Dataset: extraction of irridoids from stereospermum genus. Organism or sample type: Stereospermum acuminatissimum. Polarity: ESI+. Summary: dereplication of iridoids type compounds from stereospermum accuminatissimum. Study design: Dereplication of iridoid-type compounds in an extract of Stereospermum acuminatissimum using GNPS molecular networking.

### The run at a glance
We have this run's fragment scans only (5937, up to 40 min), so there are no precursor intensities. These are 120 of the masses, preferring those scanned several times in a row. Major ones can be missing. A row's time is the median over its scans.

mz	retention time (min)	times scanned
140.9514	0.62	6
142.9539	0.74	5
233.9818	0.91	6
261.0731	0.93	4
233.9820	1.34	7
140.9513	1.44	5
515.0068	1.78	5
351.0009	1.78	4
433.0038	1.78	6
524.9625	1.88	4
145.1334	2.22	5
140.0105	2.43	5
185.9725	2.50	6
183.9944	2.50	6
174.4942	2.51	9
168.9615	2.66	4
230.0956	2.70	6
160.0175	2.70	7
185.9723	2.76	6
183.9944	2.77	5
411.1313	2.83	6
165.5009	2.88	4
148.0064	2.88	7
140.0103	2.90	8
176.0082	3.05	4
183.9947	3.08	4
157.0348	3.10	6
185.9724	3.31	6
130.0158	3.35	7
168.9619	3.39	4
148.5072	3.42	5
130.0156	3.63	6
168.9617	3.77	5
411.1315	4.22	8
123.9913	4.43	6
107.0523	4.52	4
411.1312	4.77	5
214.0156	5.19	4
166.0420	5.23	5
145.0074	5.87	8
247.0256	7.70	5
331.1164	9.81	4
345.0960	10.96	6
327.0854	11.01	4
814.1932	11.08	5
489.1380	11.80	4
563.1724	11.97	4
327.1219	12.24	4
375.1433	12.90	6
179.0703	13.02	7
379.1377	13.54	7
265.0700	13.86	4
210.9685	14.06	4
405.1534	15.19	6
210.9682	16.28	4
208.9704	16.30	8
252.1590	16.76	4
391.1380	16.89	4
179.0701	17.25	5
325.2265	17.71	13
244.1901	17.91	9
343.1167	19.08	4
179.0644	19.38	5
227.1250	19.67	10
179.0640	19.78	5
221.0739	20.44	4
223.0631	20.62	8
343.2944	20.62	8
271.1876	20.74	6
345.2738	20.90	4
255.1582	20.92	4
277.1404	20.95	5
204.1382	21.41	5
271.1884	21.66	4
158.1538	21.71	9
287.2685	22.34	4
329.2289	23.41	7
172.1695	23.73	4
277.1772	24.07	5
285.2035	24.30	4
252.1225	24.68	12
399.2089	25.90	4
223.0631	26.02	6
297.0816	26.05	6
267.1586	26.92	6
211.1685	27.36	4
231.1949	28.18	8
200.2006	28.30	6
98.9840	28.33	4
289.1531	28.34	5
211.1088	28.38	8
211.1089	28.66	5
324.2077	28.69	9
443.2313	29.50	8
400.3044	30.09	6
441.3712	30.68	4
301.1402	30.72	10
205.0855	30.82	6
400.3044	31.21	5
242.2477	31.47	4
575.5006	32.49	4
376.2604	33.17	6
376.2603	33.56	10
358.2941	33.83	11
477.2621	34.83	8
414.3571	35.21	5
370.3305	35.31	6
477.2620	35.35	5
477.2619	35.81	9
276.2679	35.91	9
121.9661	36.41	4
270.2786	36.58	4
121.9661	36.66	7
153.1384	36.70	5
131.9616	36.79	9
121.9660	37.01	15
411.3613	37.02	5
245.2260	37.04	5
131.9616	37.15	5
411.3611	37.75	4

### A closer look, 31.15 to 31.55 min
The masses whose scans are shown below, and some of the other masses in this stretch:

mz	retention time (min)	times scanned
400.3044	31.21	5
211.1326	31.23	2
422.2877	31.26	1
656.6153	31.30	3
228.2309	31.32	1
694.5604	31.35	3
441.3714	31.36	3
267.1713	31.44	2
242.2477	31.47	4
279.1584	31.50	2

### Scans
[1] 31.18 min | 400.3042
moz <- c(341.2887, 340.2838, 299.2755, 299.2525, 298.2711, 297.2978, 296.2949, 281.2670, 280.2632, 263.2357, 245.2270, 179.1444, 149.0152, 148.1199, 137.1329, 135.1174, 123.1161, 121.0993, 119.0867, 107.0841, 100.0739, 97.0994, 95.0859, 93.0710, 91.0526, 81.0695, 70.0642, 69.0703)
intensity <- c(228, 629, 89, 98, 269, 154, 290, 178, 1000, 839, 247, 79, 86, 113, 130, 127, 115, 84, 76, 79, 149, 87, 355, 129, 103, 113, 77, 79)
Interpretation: Mass differences fit C2H4O2 to 340.2838. By mass alone: 137.1329 C10H17+, 135.1174 C10H15+, 95.0859 C7H11+, 81.0695 C6H9+, 69.0703 C5H9+. Formula: undetermined. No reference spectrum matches.

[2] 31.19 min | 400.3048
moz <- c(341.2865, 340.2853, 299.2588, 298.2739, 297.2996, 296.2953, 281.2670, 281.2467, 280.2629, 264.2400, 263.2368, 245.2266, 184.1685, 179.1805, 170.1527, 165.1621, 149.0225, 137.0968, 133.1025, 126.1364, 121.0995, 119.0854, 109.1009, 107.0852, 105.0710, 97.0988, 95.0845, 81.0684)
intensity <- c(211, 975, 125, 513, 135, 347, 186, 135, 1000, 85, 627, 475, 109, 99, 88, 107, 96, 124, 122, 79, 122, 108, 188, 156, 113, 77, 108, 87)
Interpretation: C22H42NO5+; most likely C22H41NO5 as [M+H]+. No structure assigned.
Fragment ions: 107.0852 C8H11+ | 109.1009 C8H13+ | 119.0854 C9H11+ | 137.0968 C9H13O+ | 149.0225 C8H5O3+ | 263.2368 C18H31O+ | 280.2629 C18H34NO+ | 281.2467 C18H33O2+ | 296.2953 C19H38NO+ | 298.2739 C18H36NO2+ | 299.2588 C18H35O3+ | 340.2853 C20H38NO3+

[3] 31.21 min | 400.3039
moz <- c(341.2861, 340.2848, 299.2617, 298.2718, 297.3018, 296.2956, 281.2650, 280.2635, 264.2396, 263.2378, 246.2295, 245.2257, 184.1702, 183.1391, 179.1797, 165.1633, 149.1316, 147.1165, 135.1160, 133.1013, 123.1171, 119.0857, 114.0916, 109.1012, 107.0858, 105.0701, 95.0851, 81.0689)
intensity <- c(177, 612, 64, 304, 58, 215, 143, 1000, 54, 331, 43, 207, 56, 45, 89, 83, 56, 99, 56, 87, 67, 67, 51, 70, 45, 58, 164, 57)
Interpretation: C22H42NO5+; most likely C22H41NO5 as [M+H]+. No structure assigned.
Fragment ions: 81.0689 C6H9+ | 95.0851 C7H11+ | 105.0701 C8H9+ | 107.0858 C8H11+ | 109.1012 C8H13+ | 114.0916 C6H12NO+ | 119.0857 C9H11+ | 123.1171 C9H15+ | 133.1013 C10H13+ | 135.1160 C10H15+ | 147.1165 C11H15+ | 149.1316 C11H17+ | 165.1633 C12H21+ | 179.1797 C13H23+ | 184.1702 C11H22NO+ | 263.2378 C18H31O+ | 280.2635 C18H34NO+ | 296.2956 C19H38NO+ | 340.2848 C20H38NO3+

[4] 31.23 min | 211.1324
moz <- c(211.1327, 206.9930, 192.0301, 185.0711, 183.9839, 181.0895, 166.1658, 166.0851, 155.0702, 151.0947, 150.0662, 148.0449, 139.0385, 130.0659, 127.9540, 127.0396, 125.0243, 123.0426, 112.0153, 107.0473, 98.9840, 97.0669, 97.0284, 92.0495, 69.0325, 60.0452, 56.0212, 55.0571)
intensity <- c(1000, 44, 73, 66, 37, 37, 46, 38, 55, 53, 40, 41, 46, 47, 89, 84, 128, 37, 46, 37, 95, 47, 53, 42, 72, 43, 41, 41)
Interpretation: Mass differences fit C4H8 to 155.0702. By mass alone: 155.0702 C8H11O3+, 127.0396 C6H7O3+, 97.0284 C5H5O2+. Formula: undetermined. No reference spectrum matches.

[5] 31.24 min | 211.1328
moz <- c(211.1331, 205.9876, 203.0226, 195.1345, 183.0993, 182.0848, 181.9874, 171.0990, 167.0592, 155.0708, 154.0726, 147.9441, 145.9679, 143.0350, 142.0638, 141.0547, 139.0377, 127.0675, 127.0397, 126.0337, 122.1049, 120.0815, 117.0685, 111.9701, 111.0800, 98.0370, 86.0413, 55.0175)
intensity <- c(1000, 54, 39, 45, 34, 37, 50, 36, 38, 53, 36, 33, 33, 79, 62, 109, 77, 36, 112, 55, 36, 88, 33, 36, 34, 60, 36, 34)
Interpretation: Mass differences fit C4H8 to 155.0708. By mass alone: 155.0708 C8H11O3+, 141.0547 C7H9O3+, 55.0175 C3H3O+. Formula: undetermined. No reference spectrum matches.

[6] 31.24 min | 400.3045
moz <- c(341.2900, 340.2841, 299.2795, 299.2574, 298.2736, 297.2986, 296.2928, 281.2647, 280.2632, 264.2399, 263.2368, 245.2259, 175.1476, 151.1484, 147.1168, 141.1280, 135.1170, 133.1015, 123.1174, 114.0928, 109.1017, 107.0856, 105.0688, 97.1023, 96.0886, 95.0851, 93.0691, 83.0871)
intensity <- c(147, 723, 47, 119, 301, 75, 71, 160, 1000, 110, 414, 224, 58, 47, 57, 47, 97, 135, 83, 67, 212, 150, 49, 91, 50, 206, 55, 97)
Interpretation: C22H42NO5+; most likely C22H41NO5 as [M+H]+. No structure assigned.
Fragment ions: 93.0691 C7H9+ | 95.0851 C7H11+ | 107.0856 C8H11+ | 109.1017 C8H13+ | 123.1174 C9H15+ | 133.1015 C10H13+ | 135.1170 C10H15+ | 141.1280 C9H17O+ | 147.1168 C11H15+ | 151.1484 C11H19+ | 175.1476 C13H19+ | 263.2368 C18H31O+ | 280.2632 C18H34NO+ | 298.2736 C18H36NO2+ | 299.2574 C18H35O3+ | 340.2841 C20H38NO3+

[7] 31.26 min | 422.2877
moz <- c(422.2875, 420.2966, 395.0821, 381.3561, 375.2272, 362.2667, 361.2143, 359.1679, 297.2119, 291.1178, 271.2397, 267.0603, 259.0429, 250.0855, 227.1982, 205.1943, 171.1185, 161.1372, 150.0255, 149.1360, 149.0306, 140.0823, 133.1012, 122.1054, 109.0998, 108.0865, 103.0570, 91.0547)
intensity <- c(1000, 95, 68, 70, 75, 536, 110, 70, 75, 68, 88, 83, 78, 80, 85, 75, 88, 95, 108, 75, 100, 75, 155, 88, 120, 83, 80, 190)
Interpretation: Appears at about the same time as scan 2, and together they fit one molecule, C22H41NO5, as [M+H]+ there and [M+Na]+ here. That would make the ion C22H41NNaO5+.

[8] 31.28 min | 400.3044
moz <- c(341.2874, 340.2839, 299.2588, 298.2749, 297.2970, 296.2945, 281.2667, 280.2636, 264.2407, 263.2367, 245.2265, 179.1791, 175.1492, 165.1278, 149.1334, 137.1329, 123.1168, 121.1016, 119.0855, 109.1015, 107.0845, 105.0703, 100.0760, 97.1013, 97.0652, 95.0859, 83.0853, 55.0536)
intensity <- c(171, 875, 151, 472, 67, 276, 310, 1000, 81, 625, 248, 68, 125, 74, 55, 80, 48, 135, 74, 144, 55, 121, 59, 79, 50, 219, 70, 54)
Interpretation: C22H42NO5+; most likely C22H41NO5 as [M+H]+. No structure assigned.
Fragment ions: 55.0536 C4H7+ | 83.0853 C6H11+ | 95.0859 C7H11+ | 97.0652 C6H9O+ | 97.1013 C7H13+ | 100.0760 C5H10NO+ | 105.0703 C8H9+ | 109.1015 C8H13+ | 119.0855 C9H11+ | 121.1016 C9H13+ | 123.1168 C9H15+ | 137.1329 C10H17+ | 149.1334 C11H17+ | 165.1278 C11H17O+ | 179.1791 C13H23+ | 263.2367 C18H31O+ | 280.2636 C18H34NO+ | 296.2945 C19H38NO+ | 298.2749 C18H36NO2+ | 299.2588 C18H35O3+ | 340.2839 C20H38NO3+

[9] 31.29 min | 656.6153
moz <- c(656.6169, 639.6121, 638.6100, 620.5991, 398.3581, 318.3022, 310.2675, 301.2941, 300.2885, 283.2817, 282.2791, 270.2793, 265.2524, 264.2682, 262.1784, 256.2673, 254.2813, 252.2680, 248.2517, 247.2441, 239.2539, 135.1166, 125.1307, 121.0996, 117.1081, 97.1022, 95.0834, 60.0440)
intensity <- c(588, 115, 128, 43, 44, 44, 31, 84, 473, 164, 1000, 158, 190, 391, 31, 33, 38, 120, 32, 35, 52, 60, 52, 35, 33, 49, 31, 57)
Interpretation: C40H82NO5+; most likely C40H81NO5 as [M+H]+. No structure assigned.
Fragment ions: 60.0440 C2H6NO+ | 135.1166 C10H15+ | 252.2680 C17H34N+ | 264.2682 C18H34N+ | 265.2524 C18H33O+ | 270.2793 C17H36NO+ | 282.2791 C18H36NO+ | 620.5991 C40H78NO3+ | 638.6100 C40H80NO4+ | 656.6169 C40H82NO5+ (precursor)

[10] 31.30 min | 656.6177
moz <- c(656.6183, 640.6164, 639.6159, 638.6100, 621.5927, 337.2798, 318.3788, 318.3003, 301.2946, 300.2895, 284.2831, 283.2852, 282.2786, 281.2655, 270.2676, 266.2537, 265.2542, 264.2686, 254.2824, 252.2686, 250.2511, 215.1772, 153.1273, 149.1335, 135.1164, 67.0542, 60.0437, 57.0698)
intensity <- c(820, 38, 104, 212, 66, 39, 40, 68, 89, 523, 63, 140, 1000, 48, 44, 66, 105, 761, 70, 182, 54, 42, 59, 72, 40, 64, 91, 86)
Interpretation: C40H82NO5+; most likely C40H81NO5 as [M+H]+. No structure assigned.
Fragment ions: 57.0698 C4H9+ | 60.0437 C2H6NO+ | 67.0542 C5H7+ | 135.1164 C10H15+ | 149.1335 C11H17+ | 153.1273 C10H17O+ | 252.2686 C17H34N+ | 264.2686 C18H34N+ | 282.2786 C18H36NO+ | 300.2895 C18H38NO2+ | 318.3003 C18H40NO3+ | 638.6100 C40H80NO4+ | 656.6183 C40H82NO5+ (precursor)

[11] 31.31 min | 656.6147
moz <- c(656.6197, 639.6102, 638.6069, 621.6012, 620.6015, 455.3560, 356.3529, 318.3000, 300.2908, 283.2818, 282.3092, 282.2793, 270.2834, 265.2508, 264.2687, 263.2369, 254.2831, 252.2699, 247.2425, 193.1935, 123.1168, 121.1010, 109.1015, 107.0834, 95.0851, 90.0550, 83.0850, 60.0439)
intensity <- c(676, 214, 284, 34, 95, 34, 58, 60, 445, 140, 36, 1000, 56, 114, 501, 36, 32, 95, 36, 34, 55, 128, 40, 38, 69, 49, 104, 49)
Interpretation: C40H82NO5+; most likely C40H81NO5 as [M+H]+. No structure assigned. Likely class: Sphingolipids.
Fragment ions: 60.0439 C2H6NO+ | 83.0850 C6H11+ | 90.0550 C3H8NO2+ | 95.0851 C7H11+ | 109.1015 C8H13+ | 121.1010 C9H13+ | 123.1168 C9H15+ | 264.2687 C18H34N+ | 282.2793 C18H36NO+ | 300.2908 C18H38NO2+ | 318.3000 C18H40NO3+ | 356.3529 C22H46NO2+ | 638.6069 C40H80NO4+ | 656.6197 C40H82NO5+ (precursor)

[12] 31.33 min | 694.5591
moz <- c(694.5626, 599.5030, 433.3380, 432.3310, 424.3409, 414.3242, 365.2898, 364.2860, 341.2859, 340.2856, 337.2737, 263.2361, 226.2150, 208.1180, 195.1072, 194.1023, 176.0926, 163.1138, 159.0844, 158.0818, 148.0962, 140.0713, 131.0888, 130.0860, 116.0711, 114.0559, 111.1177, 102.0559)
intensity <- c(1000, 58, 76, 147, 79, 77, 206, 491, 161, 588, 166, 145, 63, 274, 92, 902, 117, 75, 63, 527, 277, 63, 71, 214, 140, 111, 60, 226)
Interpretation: Ranked ion formulas (unconfirmed): C41H76NO7+ 0.90. The first would be C41H75NO7 as [M+H]+. Assuming C41H76NO7+: fragments: 599.5030 C39H67O4+, 432.3310 C23H46NO6+, 424.3409 C25H46NO4+, 364.2860 C22H38NO3+, 340.2856 C20H38NO3+, 337.2737 C21H37O3+, 263.2361 C18H31O+, 208.1180 C8H18NO5+, 194.1023 C7H16NO5+, 176.0926 C7H14NO4+, 158.0818 C7H12NO3+, 148.0962 C6H14NO3+, 140.0713 C7H10NO2+, 130.0860 C6H12NO2+, 116.0711 C5H10NO2+, 114.0559 C5H8NO2+, 111.1177 C8H15+, 102.0559 C4H8NO2+. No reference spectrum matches.

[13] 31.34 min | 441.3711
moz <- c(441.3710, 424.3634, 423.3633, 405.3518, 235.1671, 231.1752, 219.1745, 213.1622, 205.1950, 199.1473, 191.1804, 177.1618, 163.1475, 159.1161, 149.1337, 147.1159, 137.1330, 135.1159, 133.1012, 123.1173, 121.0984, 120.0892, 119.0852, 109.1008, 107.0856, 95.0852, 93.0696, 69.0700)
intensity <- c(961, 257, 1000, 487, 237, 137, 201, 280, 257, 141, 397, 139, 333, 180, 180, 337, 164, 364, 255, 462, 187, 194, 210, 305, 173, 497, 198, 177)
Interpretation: Ion formula C30H49O2+; adduct and structure open.
Possible structures (probability): Protopanaxatriol, CC(C)=CCCC(C)(O)C1CCC2(C)C1C(O)CC1C3(C)CCC(O)C(C)(C)C3C(O)CC12C as [M+H-2H2O]+, p=0.06 | allobetulone, CC1(C)CCC23CCC4(C)C(CCC5C6(C)CCC(=O)C(C)(C)C6CCC54C)C2C1OC3 as [M+H]+, p=0.06 | other, p=0.88
Fragment ions: 69.0700 C5H9+ | 93.0696 C7H9+ | 95.0852 C7H11+ | 107.0856 C8H11+ | 109.1008 C8H13+ | 119.0852 C9H11+ | 123.1173 C9H15+ | 133.1012 C10H13+ | 135.1159 C10H15+ | 137.1330 C10H17+ | 147.1159 C11H15+ | 159.1161 C12H15+ | 163.1475 C12H19+ | 191.1804 C14H23+ | 199.1473 C15H19+ | 205.1950 C15H25+ | 219.1745 C15H23O+ | 231.1752 C16H23O+ | 405.3518 C30H45+ | 423.3633 C30H47O+ | 441.3710 C30H49O2+ (precursor)

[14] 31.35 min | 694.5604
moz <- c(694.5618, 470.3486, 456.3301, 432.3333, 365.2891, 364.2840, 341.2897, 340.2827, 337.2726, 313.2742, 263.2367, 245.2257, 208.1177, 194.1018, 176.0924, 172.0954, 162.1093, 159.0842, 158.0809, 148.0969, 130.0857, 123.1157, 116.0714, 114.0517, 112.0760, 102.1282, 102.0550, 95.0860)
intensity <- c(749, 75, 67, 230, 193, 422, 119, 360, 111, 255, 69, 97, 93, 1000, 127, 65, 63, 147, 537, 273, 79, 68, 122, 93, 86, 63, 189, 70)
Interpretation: Ranked ion formulas (unconfirmed): C41H76NO7+ 0.71. The first would be C41H75NO7 as [M+H]+. Assuming C41H76NO7+: assigned ions: 470.3486 C26H48NO6+, 432.3333 C23H46NO6+, 364.2840 C22H38NO3+, 337.2726 C21H37O3+, 313.2742 C19H37O3+, 263.2367 C18H31O+, 245.2257 C18H29+, 208.1177 C8H18NO5+, 194.1018 C7H16NO5+, 176.0924 C7H14NO4+, 158.0809 C7H12NO3+, 148.0969 C6H14NO3+, 130.0857 C6H12NO2+, 116.0714 C5H10NO2+, 112.0760 C6H10NO+, 102.1282 C6H16N+, 102.0550 C4H8NO2+, 95.0860 C7H11+. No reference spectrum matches.

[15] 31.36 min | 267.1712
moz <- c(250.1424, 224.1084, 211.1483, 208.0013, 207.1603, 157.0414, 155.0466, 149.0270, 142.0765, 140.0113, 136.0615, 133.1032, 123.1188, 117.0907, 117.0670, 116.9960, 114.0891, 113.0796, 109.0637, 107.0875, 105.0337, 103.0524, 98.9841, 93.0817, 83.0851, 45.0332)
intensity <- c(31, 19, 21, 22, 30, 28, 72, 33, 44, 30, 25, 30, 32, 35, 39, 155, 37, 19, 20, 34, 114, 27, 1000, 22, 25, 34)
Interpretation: Ranked ion formulas (unconfirmed): C12H28O4P+ 0.46. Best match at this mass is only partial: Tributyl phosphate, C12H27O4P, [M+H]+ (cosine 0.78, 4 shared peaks).

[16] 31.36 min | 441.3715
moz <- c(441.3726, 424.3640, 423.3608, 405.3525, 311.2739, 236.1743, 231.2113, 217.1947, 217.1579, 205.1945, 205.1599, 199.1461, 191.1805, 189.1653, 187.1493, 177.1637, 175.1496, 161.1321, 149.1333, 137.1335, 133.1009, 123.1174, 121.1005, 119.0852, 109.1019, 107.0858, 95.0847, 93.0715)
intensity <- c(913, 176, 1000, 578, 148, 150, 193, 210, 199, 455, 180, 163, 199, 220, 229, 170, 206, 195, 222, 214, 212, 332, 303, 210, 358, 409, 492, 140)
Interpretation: C30H49O2+; most likely C30H48O2 as [M+H]+. No structure assigned.
Fragment ions: 95.0847 C7H11+ | 107.0858 C8H11+ | 109.1019 C8H13+ | 119.0852 C9H11+ | 121.1005 C9H13+ | 123.1174 C9H15+ | 133.1009 C10H13+ | 137.1335 C10H17+ | 149.1333 C11H17+ | 161.1321 C12H17+ | 177.1637 C13H21+ | 205.1945 C15H25+ | 217.1579 C15H21O+ | 217.1947 C16H25+ | 231.2113 C17H27+ | 311.2739 C23H35+ | 405.3525 C30H45+ | 423.3608 C30H47O+ | 441.3726 C30H49O2+ (precursor)

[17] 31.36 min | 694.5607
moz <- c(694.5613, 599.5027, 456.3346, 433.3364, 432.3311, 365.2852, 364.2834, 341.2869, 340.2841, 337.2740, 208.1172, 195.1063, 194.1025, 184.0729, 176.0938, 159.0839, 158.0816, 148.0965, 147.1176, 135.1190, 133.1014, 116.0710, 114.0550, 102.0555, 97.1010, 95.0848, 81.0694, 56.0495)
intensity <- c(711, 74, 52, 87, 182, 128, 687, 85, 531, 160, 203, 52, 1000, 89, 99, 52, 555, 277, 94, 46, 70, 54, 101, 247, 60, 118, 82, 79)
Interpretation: Ranked ion formulas (unconfirmed): C41H76NO7+ 0.57. The first would be C41H75NO7 as [M+H]+. Assuming C41H76NO7+: fragments: 599.5027 C39H67O4+, 432.3311 C23H46NO6+, 364.2834 C22H38NO3+, 340.2841 C20H38NO3+, 337.2740 C21H37O3+, 208.1172 C8H18NO5+, 194.1025 C7H16NO5+, 158.0816 C7H12NO3+, 148.0965 C6H14NO3+, 147.1176 C11H15+, 133.1014 C10H13+, 116.0710 C5H10NO2+, 114.0550 C5H8NO2+, 102.0555 C4H8NO2+, 97.1010 C7H13+, 95.0848 C7H11+, 81.0694 C6H9+, 56.0495 C3H6N+. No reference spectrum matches.

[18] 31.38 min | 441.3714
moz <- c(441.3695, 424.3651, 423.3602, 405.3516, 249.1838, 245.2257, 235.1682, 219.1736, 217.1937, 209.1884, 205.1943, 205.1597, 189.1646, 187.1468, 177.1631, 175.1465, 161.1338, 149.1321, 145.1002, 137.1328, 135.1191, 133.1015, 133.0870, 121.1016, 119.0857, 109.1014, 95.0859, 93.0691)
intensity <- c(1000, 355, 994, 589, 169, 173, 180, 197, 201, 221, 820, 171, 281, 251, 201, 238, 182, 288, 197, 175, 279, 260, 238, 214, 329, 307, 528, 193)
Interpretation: Mass differences fit 2 H2O to 405.3516. By mass alone: 149.1321 C11H17+, 137.1328 C10H17+, 133.1015 C10H13+, 121.1016 C9H13+, 119.0857 C9H11+, 109.1014 C8H13+, 95.0859 C7H11+. Formula: undetermined. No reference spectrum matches.

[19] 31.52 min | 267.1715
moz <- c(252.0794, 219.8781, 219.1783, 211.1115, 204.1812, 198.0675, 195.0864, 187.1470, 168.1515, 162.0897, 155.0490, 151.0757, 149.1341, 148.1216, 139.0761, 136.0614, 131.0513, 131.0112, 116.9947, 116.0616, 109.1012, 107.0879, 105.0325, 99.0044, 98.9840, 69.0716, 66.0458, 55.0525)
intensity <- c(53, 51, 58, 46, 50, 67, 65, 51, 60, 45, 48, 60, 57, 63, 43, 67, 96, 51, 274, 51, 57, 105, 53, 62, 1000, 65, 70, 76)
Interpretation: [M+H]+ of C12H27O4P; best candidate, uncertain: Tributyl phosphate, CCCCOP(=O)(OCCCC)OCCCC.
Possible structures for C12H27O4P [M+H]+ (probability): Tributyl phosphate, CCCCOP(=O)(OCCCC)OCCCC, p=0.56 | other, p=0.44
Fragment ions: 98.9840 H4O4P+ | 109.1012 C8H13+

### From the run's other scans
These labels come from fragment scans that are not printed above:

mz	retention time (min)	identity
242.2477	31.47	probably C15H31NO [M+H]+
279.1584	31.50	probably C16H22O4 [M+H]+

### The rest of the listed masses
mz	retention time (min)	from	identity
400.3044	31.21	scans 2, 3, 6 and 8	probably C22H41NO5 [M+H]+
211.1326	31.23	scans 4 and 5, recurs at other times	unknown (perhaps background, or a peak's tail)
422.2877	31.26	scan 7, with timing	probably [M+Na]+ of the molecule that gives 400.3044 (C22H41NO5)
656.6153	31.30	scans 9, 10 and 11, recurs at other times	probably C40H81NO5 [M+H]+ (perhaps background, or a peak's tail)
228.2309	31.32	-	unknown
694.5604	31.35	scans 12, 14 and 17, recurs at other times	unknown (perhaps background, or a peak's tail)
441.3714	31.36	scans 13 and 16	probably C30H48O2 [M+H]+
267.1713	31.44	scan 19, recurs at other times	tentatively Tributyl phosphate, C12H27O4P [M+H]+, usually a lab contaminant (perhaps background, or a peak's tail)

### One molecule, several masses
- At 31.21 min, 2 masses probably come from one molecule, C22H41NO5: 400.3044 [M+H]+ and 422.2877 [M+Na]+.